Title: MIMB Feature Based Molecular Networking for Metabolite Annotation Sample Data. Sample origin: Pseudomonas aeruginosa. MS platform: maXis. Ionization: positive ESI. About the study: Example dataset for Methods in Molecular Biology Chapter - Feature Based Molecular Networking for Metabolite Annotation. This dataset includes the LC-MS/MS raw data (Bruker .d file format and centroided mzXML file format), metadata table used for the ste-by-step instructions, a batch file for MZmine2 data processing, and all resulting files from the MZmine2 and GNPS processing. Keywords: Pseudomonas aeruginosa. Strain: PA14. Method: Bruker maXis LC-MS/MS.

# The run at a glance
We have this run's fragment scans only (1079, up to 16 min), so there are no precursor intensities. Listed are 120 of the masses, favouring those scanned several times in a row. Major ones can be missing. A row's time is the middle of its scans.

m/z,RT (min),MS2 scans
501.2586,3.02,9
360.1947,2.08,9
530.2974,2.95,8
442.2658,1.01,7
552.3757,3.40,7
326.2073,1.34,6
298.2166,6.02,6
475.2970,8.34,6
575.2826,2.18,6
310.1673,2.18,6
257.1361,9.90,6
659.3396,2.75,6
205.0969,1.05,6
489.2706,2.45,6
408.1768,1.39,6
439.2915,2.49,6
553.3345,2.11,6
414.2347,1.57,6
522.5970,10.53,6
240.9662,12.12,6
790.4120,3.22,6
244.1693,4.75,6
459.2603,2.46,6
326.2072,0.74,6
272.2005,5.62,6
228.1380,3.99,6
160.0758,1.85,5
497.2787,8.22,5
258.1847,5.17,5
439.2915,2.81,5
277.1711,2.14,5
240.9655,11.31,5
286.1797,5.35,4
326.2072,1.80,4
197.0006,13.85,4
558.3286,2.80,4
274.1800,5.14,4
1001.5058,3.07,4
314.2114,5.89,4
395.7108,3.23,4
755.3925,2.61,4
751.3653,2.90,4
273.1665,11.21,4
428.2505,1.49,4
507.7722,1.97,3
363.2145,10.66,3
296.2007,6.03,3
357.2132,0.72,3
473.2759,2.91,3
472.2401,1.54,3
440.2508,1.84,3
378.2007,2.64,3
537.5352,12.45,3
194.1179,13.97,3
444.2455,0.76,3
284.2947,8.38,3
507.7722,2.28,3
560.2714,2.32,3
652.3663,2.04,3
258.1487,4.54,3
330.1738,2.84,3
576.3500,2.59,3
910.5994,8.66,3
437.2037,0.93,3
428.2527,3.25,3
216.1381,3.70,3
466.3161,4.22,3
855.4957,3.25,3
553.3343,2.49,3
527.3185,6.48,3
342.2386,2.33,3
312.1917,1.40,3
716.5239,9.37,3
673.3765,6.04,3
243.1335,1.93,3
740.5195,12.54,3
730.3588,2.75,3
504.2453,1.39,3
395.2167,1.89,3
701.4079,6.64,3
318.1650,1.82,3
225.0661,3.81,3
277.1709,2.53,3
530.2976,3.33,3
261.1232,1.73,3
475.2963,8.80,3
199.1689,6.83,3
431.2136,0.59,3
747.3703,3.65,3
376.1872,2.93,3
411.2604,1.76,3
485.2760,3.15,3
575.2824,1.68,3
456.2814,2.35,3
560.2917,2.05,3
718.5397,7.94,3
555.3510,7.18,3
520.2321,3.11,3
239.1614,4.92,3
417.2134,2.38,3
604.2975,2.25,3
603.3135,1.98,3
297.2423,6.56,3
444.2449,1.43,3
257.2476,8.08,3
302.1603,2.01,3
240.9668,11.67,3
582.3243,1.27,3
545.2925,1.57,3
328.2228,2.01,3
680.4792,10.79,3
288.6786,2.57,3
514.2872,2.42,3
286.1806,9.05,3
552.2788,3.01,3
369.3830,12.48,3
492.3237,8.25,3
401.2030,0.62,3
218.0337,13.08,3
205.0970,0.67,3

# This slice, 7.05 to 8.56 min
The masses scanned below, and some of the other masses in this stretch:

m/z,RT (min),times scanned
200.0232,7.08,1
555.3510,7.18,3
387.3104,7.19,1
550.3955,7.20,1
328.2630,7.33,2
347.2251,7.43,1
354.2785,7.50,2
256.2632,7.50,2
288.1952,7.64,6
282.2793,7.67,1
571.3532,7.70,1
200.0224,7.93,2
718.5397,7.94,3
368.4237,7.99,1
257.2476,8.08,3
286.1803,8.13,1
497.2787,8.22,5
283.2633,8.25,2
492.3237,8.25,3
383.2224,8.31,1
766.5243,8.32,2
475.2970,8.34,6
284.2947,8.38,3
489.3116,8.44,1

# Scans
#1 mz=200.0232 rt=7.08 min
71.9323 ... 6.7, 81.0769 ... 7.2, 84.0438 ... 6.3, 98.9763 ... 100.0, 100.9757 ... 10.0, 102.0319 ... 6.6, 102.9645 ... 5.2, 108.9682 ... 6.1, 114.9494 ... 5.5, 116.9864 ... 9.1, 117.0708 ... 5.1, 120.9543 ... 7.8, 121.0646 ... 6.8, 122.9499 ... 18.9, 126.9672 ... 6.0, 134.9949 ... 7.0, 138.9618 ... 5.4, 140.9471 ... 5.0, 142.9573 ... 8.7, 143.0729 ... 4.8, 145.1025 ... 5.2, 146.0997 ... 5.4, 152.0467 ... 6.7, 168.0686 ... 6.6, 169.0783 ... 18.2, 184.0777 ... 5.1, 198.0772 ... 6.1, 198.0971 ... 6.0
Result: Likely inorganic or metal-containing ion. This scan alone may not settle the call. Estimated probability 0.78.

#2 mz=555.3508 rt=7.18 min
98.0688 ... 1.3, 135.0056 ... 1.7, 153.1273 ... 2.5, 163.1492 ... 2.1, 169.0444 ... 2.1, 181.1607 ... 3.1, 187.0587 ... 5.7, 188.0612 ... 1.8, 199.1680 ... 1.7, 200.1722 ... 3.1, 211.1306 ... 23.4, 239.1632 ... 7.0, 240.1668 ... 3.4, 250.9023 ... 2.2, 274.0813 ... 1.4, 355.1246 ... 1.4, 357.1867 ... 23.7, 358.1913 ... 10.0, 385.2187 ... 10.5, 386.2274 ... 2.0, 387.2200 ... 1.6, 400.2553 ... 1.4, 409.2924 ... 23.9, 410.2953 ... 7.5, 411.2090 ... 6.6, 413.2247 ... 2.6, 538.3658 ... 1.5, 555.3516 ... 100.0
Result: Assigned product ions: 409.2924 C22H42NaO5+, 357.1867 C16H30NaO7+. [M+Na]+ of C28H52O9; a weak lead is CCCCCCCCCC(CC(=O)O)OC(=O)CC(CCCCCCC)OC1OC(C)C(O)C(O)C1O or something close to it. Estimated probability 0.52. Likely class: Fatty Acyls.
Candidates for C28H52O9 [M+Na]+, with the chance of each: CCCCCCCCCC(CC(=O)O)OC(=O)CC(CCCCCCC)OC1OC(C)C(O)C(O)C1O 40% | CCCCCCCCCC(CC(=O)OC(CCCCCCC)CC(=O)O)OC1OC(C)C(O)C(O)C1O 15% | not listed 45%

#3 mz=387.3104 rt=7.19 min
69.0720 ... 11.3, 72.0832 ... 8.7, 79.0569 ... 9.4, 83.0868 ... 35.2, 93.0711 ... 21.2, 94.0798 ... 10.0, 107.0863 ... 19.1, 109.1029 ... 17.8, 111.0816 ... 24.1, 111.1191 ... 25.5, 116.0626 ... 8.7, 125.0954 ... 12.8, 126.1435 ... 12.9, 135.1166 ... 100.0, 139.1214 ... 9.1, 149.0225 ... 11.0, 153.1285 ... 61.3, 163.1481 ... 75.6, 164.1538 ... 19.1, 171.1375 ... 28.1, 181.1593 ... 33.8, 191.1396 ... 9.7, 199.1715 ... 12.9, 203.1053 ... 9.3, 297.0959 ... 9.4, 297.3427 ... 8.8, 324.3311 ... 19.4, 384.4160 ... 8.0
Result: Assigned ions: 163.1481 C12H19+, 153.1285 C10H17O+, 135.1166 C10H15+, 83.0868 C6H11+. Tentative composition C22H43O5+. Estimated probability 0.57.
Candidates for C22H42O5 [M+H]+, with the chance of each: 3-(10-hydroxydecanoyloxy)dodecanoic acid, CCCCCCCCCC(CC(=O)O)OC(=O)CCCCCCCCCO 19% | not listed 81%

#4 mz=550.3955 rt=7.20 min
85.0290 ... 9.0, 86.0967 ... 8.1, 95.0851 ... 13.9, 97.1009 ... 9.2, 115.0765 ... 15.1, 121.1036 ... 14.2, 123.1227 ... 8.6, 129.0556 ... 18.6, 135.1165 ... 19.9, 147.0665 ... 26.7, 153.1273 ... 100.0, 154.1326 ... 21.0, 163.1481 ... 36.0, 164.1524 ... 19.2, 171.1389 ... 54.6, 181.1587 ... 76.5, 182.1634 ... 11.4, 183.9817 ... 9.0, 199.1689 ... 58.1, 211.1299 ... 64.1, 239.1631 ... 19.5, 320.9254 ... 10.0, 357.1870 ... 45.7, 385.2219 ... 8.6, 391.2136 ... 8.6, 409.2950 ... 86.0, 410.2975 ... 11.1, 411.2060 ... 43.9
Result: Elutes with scan 2, and the two masses fit one molecule, C28H52O9, as [M+Na]+ there and [M+NH4]+ here. The ion is then C28H56NO9+.
Candidates for C28H52O9 [M+NH4]+, with the chance of each: CCCCCCCCCC(CC(=O)O)OC(=O)CC(CCCCCCC)OC1OC(C)C(O)C(O)C1O 20% | CCCCCCCCCC(CC(=O)OC(CCCCCCC)CC(=O)O)OC1OC(C)C(O)C(O)C1O 16% | not listed 64%

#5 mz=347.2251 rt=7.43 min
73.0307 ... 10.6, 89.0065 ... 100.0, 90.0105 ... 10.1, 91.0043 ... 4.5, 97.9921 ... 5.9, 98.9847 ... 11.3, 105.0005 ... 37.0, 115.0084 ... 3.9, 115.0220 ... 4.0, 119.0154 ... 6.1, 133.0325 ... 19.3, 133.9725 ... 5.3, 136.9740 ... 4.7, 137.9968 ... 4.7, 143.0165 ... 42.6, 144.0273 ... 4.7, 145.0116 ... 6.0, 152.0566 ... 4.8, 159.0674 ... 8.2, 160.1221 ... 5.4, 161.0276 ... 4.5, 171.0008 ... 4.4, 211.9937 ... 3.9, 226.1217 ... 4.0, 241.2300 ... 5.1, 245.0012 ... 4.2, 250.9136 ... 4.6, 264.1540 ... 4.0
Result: Tentative composition C18H35O4S+. This scan alone may not settle the call. Estimated probability 0.81.

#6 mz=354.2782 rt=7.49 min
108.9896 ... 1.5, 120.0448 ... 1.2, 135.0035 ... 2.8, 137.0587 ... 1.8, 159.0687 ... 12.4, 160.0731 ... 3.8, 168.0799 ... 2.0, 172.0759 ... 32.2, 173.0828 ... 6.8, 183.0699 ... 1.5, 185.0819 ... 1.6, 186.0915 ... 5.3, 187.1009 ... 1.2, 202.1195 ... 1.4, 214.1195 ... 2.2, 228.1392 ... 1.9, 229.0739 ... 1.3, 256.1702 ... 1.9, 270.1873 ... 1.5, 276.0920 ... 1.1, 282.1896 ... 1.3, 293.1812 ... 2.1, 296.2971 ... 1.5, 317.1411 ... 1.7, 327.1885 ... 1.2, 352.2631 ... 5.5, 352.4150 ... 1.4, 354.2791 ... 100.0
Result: Peaks explained: 186.0915 C12H12NO+, 172.0759 C11H10NO+. Likely formula C24H35NO ([M+H]+, ion C24H36NO+). Estimated probability 0.93. Likely class: Quinolines and derivatives.
Candidates for C24H35NO [M+H]+, with the chance of each: CCCCCCCCC=CCCCCCc1cc(=O)c2ccccc2[nH]1 (in silico) 12% | not listed 88%

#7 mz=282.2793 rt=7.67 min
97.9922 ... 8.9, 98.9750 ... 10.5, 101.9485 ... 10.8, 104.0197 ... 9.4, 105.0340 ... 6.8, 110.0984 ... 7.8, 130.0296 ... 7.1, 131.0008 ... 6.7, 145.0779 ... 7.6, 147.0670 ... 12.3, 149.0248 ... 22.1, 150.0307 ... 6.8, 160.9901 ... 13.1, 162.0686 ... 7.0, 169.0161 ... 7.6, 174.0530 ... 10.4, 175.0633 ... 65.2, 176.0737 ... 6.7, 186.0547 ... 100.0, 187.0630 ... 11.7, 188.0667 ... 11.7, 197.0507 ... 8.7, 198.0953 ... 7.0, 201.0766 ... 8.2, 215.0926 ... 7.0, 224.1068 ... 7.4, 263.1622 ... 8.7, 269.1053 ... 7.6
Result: Tentative composition C18H36NO+. Much of the strong signal is not assigned to this ion.

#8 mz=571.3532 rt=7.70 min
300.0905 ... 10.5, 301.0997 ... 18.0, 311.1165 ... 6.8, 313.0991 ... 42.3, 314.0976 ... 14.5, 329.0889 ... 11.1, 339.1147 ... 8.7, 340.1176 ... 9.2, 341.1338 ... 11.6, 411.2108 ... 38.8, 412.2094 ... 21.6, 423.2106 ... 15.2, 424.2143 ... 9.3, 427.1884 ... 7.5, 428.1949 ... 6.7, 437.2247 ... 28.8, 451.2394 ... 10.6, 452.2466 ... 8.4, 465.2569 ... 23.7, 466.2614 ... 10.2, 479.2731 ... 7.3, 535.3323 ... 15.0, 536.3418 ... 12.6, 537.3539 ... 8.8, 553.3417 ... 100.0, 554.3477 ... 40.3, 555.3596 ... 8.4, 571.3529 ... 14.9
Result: Mass differences fit H2O to 553.3417, 2 H2O to 535.3323.

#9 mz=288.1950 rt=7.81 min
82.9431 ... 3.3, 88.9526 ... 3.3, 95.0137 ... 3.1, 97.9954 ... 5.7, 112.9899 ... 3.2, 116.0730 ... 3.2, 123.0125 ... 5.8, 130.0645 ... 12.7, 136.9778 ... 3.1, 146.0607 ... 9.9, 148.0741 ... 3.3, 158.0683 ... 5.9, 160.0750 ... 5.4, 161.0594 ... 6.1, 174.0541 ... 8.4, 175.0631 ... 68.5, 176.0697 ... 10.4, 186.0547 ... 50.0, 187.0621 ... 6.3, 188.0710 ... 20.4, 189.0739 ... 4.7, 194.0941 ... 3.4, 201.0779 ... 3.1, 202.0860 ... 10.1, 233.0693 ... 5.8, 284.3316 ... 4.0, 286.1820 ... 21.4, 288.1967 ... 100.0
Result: Fragments: 202.0860 C12H12NO2+, 188.0710 C11H10NO2+, 146.0607 C9H8NO+, 130.0645 C9H8N+. Ion formula C18H26NO2+; adduct and structure open. Estimated probability 1.00. Likely class: Quinolines and derivatives.

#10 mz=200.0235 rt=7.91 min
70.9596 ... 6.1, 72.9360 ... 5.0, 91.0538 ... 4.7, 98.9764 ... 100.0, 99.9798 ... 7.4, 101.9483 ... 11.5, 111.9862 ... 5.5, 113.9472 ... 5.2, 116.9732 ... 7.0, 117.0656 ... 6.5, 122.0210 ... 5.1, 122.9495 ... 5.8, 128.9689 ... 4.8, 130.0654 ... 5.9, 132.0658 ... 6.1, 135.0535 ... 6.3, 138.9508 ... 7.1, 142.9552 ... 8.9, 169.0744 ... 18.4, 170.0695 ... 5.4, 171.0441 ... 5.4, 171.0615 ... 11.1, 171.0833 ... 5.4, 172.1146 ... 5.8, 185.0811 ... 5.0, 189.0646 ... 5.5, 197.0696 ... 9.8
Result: Not annotated.

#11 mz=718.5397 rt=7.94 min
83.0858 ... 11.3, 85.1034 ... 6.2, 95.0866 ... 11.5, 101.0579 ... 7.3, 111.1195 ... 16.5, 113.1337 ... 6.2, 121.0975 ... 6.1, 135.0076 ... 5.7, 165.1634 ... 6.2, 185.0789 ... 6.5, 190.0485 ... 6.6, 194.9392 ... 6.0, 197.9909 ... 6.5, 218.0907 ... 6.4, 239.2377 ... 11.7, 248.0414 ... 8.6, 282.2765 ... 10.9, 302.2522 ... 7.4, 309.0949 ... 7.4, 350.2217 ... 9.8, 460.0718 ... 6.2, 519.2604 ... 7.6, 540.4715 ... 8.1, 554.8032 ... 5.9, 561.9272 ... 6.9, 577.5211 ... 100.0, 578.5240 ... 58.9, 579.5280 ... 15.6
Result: Peaks explained: 577.5211 C37H69O4+, 239.2377 C16H31O+, 190.0485 C3H13NO6P+, 113.1337 C8H17+, 95.0866 C7H11+, 83.0858 C6H11+. [M+H]+ of PE 34:1, C39H76NO8P (rule-based lipid annotation).

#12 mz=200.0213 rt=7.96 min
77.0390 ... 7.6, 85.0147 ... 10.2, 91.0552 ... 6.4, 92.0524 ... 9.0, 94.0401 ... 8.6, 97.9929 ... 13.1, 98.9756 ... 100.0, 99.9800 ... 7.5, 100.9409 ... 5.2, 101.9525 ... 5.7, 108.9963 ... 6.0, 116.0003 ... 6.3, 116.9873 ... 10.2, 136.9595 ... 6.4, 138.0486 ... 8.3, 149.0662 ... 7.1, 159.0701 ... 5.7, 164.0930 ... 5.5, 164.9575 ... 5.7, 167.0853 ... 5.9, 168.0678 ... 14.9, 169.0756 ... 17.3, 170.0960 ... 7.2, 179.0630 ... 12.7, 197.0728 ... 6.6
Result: Formula candidates: C7H7ClN3O2+ 0.26.

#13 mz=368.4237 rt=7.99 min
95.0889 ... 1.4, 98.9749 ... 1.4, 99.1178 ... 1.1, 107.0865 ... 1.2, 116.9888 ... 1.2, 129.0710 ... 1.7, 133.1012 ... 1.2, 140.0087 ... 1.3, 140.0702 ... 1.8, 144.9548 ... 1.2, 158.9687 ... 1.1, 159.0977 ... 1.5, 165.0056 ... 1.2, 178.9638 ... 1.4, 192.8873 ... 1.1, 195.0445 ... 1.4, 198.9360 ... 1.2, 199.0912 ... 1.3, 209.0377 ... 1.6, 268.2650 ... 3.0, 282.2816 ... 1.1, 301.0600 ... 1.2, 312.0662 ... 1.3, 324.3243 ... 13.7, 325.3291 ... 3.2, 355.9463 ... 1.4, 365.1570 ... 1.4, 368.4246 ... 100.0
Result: Small ions: 133.1012 C10H13+, 129.0710 C10H9+, 107.0865 C8H11+, 99.1178 C7H15+.

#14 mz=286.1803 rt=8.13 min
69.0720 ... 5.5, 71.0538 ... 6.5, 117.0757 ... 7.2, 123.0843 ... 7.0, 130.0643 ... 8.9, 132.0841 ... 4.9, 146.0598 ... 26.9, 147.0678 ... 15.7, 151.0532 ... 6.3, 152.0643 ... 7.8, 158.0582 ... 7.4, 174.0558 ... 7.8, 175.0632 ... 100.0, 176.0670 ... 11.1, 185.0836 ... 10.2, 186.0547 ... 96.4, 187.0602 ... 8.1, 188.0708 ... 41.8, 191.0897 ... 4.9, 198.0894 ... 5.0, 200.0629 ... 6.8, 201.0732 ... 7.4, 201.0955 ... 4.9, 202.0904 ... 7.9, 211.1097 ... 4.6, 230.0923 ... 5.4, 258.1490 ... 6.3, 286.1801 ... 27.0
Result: Peaks explained: 188.0708 C11H10NO2+, 186.0547 C11H8NO2+. Likely formula C18H23NO2 ([M+H]+, ion C18H24NO2+). Estimated probability 0.91. Likely class: Quinolines and derivatives.

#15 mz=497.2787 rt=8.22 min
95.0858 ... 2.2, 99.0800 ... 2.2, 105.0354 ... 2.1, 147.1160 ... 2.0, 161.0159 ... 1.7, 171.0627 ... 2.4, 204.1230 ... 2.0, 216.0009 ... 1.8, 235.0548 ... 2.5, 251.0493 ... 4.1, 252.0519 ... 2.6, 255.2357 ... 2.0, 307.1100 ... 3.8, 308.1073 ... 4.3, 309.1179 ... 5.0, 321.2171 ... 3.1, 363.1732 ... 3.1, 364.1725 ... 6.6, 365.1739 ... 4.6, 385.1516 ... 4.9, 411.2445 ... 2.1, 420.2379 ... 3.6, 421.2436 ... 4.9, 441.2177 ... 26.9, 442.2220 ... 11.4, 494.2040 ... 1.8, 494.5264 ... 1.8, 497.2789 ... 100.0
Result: Ion formula C28H43NaO4P+; adduct and structure open. Another ion of the same compound would help confirm this.

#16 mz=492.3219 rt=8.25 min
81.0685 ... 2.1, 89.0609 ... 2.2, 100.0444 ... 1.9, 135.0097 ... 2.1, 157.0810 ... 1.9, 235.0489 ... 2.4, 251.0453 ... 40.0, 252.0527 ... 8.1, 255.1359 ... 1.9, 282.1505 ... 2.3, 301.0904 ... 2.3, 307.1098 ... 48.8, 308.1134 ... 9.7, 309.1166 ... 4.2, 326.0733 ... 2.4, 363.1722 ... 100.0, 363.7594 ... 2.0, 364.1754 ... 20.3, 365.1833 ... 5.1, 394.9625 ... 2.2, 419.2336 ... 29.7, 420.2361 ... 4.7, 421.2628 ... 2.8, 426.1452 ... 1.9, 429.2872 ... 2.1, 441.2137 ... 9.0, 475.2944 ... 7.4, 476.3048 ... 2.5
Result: Formula candidates: C30H42N3O3+ 0.55. The first would be C30H41N3O3 as [M+H]+. If C30H42N3O3+: fragments: 475.2944 C30H39N2O3+, 419.2336 C26H31N2O3+, 363.1722 C22H23N2O3+, 307.1098 C18H15N2O3+.

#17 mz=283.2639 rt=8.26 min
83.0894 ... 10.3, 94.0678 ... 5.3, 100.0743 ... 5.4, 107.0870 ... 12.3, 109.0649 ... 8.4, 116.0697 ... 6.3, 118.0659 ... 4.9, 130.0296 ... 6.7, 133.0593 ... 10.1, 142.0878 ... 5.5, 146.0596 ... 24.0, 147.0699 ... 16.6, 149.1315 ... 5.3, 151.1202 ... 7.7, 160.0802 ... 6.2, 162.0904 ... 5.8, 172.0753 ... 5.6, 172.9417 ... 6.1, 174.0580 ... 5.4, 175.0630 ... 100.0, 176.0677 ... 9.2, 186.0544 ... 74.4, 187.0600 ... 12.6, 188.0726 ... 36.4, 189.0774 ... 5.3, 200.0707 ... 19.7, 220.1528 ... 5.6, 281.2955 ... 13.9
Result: Tentative composition C18H35O2+. This scan alone may not settle the call. Much of the strong signal is not assigned to this ion.

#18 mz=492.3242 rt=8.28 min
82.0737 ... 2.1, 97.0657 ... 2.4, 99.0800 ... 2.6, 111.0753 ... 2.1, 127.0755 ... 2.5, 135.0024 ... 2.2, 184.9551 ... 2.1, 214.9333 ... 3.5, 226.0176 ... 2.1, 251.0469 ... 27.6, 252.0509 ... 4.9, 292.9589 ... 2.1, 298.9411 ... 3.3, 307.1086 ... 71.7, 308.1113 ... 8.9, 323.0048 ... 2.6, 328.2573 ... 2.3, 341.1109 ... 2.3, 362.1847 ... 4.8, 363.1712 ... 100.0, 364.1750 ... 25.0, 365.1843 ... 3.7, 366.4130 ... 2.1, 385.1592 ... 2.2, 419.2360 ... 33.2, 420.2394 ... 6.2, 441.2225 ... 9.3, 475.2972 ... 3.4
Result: [M+NH4]+ of C28H43O4P; best candidate, uncertain: bis(2,4-ditert-butylphenyl) hydrogen phosphate, CC(C)(C)c1ccc(OP(=O)(O)Oc2ccc(C(C)(C)C)cc2C(C)(C)C)c(C(C)(C)C)c1. Estimated probability 0.61. Likely class: Organic phosphoric acids and derivatives.
Candidates for C28H43O4P [M+NH4]+, with the chance of each: bis(2,4-ditert-butylphenyl) hydrogen phosphate, CC(C)(C)c1ccc(OP(=O)(O)Oc2ccc(C(C)(C)C)cc2C(C)(C)C)c(C(C)(C)C)c1 61% | bis(2,6-ditert-butylphenyl) hydrogen phosphate, CC(C)(C)c1cccc(C(C)(C)C)c1OP(=O)(O)Oc1c(C(C)(C)C)cccc1C(C)(C)C 4% | bis(3,5-ditert-butylphenyl) hydrogen phosphate, CC(C)(C)c1cc(OP(=O)(O)Oc2cc(C(C)(C)C)cc(C(C)(C)C)c2)cc(C(C)(C)C)c1 3% | not listed 32%

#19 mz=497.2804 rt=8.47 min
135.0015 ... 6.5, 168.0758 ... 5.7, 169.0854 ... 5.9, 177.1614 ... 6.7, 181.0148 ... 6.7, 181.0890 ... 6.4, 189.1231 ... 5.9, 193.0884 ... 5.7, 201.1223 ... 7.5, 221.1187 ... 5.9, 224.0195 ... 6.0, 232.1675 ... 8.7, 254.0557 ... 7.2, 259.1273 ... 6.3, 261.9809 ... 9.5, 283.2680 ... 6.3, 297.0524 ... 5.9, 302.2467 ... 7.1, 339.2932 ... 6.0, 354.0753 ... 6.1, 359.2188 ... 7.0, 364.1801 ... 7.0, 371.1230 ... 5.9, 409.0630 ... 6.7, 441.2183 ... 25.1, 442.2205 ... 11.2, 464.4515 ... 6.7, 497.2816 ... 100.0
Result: Comes out with scan 18, and the two masses fit one molecule, C28H43O4P, as [M+NH4]+ there and [M+Na]+ here. That would make the ion C28H43NaO4P+.

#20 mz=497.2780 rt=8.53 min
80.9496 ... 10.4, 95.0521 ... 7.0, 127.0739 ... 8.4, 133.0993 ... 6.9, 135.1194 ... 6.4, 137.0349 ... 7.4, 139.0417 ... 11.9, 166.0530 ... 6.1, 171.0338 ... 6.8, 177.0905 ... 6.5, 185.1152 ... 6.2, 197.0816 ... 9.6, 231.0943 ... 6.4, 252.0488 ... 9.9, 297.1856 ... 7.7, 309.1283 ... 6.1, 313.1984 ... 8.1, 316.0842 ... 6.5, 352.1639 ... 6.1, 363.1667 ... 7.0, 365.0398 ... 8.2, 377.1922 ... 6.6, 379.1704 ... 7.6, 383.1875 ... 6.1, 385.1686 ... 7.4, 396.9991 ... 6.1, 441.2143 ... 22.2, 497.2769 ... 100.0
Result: This mass peaks at the same time as that of scan 18, and together they fit one molecule, C28H43O4P, as [M+NH4]+ there and [M+Na]+ here. The ion is then C28H43NaO4P+.

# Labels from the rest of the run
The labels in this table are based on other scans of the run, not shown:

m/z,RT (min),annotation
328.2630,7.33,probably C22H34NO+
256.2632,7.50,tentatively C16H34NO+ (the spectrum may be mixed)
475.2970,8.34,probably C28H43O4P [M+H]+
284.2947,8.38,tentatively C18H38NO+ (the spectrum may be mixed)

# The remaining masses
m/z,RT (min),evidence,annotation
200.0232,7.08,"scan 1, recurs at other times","probably an inorganic or metal-containing ion (perhaps background, or a peak's tail)"
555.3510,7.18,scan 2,"tentatively CCCCCCCCCC(CC(=O)O)OC(=O)CC(CCCCCCC)OC1OC(C)C(O)C(O)C1O or an isomer, C28H52O9 [M+Na]+"
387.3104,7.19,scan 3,tentatively C22H43O5+
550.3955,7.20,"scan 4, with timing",probably [M+NH4]+ of the molecule that gives 555.3510 (C28H52O9)
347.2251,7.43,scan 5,tentatively C18H35O4S+
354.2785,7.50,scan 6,probably C24H35NO [M+H]+
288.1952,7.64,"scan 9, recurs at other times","C18H26NO2+ (perhaps background, or a peak's tail)"
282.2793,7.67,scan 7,tentatively C18H36NO+ (the spectrum may be mixed)
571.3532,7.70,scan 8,unknown
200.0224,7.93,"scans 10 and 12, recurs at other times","unknown (perhaps background, or a peak's tail)"
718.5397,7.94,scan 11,"PE 34:1, C39H76NO8P [M+H]+"
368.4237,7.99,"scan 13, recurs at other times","unknown (perhaps background, or a peak's tail)"
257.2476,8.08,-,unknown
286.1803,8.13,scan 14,probably C18H23NO2 [M+H]+
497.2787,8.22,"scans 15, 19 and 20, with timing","probably [M+Na]+ of the molecule that gives 492.3237 (C28H43O4P), usually a lab contaminant"
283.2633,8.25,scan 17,tentatively C18H35O2+ (the spectrum may be mixed)
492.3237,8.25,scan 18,"tentatively bis(2,4-ditert-butylphenyl) hydrogen phosphate, C28H43O4P [M+NH4]+, usually a lab contaminant"
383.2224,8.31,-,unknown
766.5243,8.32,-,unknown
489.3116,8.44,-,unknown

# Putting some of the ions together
- At 7.18 min, 2 masses probably come from one molecule, tentatively CCCCCCCCCC(CC(=O)O)OC(=O)CC(CCCCCCC)OC1OC(C)C(O)C(O)C1O or an isomer (C28H52O9): 555.3510 [M+Na]+ and 550.3955 [M+NH4]+.
- At 8.25 min, 2 masses probably come from one molecule, tentatively bis(2,4-ditert-butylphenyl) hydrogen phosphate (C28H43O4P), usually a lab contaminant: 492.3237 [M+NH4]+ and 497.2787 [M+Na]+.